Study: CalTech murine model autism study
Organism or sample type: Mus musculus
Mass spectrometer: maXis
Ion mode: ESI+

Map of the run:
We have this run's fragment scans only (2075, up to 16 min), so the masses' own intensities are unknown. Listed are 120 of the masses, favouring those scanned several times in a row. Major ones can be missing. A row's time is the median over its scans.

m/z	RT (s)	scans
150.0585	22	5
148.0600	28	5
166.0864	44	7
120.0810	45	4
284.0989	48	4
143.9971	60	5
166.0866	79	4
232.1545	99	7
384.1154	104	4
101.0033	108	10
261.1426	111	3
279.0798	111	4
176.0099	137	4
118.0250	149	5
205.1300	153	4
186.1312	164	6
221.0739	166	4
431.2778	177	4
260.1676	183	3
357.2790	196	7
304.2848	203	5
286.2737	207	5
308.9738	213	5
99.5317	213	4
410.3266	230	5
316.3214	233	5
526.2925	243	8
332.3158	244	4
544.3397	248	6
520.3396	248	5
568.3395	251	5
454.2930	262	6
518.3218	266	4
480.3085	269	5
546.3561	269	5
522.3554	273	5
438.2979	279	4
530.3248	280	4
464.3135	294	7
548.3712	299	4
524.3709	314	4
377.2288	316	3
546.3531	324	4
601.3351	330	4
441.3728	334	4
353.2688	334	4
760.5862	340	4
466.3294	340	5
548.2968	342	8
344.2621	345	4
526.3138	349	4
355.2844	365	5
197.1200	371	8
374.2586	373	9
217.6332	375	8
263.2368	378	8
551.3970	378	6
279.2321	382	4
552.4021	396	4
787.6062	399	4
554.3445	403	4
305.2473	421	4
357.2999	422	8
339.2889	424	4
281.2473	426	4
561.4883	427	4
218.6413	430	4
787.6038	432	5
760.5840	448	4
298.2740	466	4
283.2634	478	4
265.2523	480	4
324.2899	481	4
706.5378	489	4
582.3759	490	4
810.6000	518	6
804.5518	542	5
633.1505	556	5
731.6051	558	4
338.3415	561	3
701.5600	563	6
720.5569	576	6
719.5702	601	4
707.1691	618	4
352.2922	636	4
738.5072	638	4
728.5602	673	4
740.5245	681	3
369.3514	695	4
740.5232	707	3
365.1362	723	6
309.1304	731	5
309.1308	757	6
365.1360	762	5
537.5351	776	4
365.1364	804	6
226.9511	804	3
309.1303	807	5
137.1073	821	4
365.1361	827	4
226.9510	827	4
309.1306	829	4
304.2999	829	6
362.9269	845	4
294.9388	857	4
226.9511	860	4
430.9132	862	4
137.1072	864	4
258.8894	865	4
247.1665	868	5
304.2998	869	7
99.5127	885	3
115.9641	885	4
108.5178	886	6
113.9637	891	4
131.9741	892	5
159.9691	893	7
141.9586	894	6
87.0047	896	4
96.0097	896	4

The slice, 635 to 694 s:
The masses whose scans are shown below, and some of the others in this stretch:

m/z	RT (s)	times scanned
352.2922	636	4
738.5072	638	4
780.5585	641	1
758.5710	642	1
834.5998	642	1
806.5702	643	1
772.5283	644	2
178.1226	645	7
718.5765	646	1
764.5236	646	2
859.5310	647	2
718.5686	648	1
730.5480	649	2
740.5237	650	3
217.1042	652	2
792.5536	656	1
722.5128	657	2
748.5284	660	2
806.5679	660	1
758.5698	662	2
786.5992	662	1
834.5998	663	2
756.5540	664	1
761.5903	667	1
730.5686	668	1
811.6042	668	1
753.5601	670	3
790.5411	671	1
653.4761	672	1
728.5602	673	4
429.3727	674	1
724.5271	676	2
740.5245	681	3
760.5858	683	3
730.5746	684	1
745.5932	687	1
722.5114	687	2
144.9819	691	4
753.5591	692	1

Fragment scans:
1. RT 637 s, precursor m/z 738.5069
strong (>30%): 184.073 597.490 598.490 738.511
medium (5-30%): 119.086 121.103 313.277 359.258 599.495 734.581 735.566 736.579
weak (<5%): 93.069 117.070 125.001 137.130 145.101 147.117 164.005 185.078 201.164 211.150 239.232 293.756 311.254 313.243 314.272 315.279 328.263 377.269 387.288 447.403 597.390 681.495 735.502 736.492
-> Composition C41H73NO8P+; not identified further.

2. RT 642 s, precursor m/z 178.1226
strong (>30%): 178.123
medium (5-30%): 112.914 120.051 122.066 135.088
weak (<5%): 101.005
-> Ion formula probably C11H16NO+.

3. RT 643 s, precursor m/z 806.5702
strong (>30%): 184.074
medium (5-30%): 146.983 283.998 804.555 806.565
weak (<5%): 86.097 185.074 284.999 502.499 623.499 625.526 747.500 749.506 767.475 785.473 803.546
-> Ion C46H81NO8P+, likely [M+H]+ of C46H80NO8P; structure open. Likely class: Glycerophospholipids.
Fragment ions:
- 184.074: C5H15NO4P+
- 806.565: precursor

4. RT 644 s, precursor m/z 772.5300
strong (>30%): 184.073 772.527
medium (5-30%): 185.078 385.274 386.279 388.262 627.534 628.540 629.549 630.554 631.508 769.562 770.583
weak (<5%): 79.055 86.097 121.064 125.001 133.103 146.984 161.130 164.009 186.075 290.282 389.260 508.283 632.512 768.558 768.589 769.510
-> Ion formula probably C45H75NO7P+. Likely class: Glycerophospholipids.
Fragment ions:
- 184.073: C5H15NO4P+
- 385.274: C25H37O3+
- 388.262: C20H39NO4P+
- 627.534: C41H71O4+
- 629.549: C41H73O4+
- 631.508: C43H67O3+
- 772.527: precursor

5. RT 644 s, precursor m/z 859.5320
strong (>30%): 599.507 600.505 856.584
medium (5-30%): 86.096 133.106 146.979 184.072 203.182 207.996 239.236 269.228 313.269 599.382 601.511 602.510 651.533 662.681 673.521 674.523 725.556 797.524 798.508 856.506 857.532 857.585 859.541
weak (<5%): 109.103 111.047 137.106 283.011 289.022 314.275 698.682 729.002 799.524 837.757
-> Ion formula probably C45H80O13P+.

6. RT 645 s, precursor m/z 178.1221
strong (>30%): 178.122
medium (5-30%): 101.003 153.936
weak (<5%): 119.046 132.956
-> Composition C11H16NO+; not identified further. This scan alone may not settle the call.

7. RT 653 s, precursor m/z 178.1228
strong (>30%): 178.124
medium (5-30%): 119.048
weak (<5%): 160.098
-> Composition C11H16NO+; not identified further. This scan alone may not settle the call.

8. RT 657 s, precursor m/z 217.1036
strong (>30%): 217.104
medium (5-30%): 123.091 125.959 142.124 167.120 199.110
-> Reads as inorganic or metal-containing ion. This scan alone may not settle the call.

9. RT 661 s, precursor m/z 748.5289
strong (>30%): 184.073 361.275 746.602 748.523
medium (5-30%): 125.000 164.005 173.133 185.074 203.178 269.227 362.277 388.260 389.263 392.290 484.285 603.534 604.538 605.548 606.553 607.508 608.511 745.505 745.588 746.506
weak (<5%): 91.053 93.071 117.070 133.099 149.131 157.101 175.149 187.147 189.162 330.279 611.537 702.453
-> Ion formula probably C43H75NO7P+. Likely class: Glycerophospholipids.
Fragment ions:
- 125.000: C2H6O4P+
- 173.133: C13H17+
- 184.073: C5H15NO4P+
- 269.227: C20H29+
- 388.260: C20H39NO4P+
- 603.534: C39H71O4+
- 605.548: C39H73O4+
- 607.508: C41H67O3+
- 748.523: precursor

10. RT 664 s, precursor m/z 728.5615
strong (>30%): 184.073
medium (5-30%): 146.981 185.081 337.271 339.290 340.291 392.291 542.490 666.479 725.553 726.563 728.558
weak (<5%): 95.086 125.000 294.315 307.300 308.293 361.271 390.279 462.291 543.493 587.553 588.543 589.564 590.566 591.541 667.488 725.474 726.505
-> Ion formula probably C41H79NO7P+.
Fragment ions:
- 184.073: C5H15NO4P+
- 185.081: C9H13O4+
- 307.300: C21H39O+
- 339.290: C21H39O3+
- 587.553: C36H76O3P+
- 728.558: precursor

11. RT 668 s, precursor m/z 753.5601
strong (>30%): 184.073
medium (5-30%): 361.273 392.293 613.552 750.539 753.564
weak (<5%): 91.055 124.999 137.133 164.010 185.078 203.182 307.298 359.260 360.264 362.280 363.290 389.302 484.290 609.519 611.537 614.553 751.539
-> Ion formula probably C43H79NO7P+. What was isolated is the M+1 isotope of that ion.

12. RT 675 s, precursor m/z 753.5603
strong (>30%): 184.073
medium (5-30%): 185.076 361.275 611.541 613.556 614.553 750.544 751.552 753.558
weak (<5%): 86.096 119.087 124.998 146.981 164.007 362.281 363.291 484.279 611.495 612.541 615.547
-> Ion formula probably C43H79NO7P+. What was isolated is the M+1 isotope of that ion.

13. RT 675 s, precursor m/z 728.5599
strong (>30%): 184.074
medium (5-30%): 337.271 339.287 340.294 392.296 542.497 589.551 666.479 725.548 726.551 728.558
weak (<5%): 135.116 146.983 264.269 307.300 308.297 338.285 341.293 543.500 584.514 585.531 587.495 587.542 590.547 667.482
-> Composition C41H79NO7P+; not identified further. Likely class: Glycerophospholipids. This scan alone may not settle the call.
Fragment ions:
- 184.074: C5H15NO4P+
- 307.300: C21H39O+
- 338.285: C24H36N+
- 392.296: C27H38NO+
- 587.542: C39H71O3+
- 728.558: precursor

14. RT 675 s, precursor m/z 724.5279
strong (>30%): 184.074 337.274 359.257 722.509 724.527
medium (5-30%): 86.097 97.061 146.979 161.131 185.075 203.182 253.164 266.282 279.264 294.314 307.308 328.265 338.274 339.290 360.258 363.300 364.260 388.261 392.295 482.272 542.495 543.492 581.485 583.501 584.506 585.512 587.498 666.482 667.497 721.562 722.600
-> Ion formula probably C41H75NO7P+. Likely class: Glycerophospholipids.
Fragment ions:
- 294.314: C20H40N+
- 337.274: C21H37O3+
- 339.290: C21H39O3+
- 359.257: C23H35O3+
- 364.260: C18H39NO4P+
- 388.261: C20H39NO4P+
- 392.295: C27H38NO+
- 542.495: C36H64NO2+
- 543.492: C40H63+
- 724.527: precursor

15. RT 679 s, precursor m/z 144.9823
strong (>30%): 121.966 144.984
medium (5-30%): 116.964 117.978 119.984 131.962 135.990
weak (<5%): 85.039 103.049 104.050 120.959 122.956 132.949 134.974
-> Reads as inorganic or metal-containing ion.

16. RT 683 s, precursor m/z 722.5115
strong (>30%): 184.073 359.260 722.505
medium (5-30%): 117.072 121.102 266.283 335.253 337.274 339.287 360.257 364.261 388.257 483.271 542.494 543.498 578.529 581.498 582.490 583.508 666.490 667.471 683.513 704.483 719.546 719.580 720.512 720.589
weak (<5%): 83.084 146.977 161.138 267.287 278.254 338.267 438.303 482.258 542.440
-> Ion formula probably C41H73NO7P+. Likely class: Glycerophospholipids.
Fragment ions:
- 121.102: C9H13+
- 184.073: C5H15NO4P+
- 337.274: C21H37O3+
- 364.261: C18H39NO4P+
- 542.494: C36H64NO2+
- 578.529: C40H68NO+
- 583.508: C39H67O3+
- 722.505: precursor

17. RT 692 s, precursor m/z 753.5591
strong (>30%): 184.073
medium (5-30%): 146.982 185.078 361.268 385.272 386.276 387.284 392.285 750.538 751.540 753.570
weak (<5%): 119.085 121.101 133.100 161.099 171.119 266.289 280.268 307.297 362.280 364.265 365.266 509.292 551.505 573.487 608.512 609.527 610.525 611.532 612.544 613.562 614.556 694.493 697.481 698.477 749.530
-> Ion formula probably C43H79NO7P+. What was isolated is the M+1 isotope of that ion.

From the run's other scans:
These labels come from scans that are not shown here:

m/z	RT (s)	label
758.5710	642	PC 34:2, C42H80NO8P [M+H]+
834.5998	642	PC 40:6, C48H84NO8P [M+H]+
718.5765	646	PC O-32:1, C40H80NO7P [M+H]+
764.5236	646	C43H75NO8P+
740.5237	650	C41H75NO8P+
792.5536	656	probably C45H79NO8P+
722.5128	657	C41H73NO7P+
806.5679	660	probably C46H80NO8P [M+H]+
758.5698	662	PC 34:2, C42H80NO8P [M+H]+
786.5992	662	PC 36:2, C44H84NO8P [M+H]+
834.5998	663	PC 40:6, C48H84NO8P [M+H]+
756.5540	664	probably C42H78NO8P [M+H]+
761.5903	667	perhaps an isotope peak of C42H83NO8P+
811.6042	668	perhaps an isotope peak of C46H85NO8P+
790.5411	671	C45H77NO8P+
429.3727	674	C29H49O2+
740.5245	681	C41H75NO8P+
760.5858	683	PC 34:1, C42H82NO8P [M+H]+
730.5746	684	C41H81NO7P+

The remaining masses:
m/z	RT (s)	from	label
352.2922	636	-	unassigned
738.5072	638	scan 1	probably C41H73NO8P+
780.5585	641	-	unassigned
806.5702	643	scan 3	probably C46H80NO8P [M+H]+
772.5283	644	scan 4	tentatively C45H75NO7P+
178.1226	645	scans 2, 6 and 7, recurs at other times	tentatively C11H16NO+ (perhaps background, or a peak's tail)
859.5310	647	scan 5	tentatively C45H80O13P+
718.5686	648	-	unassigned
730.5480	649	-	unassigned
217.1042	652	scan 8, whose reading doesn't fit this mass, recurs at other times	unassigned (perhaps background, or a peak's tail)
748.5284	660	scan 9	tentatively C43H75NO7P+
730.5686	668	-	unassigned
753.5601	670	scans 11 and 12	perhaps an isotope peak of C43H79NO7P+
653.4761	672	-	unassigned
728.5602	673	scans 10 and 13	tentatively C41H79NO7P+
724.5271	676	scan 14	tentatively C41H75NO7P+
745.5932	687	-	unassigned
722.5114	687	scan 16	tentatively C41H73NO7P+
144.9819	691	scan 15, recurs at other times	probably an inorganic or metal-containing ion (perhaps background, or a peak's tail)
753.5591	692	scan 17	perhaps an isotope peak of C43H79NO7P+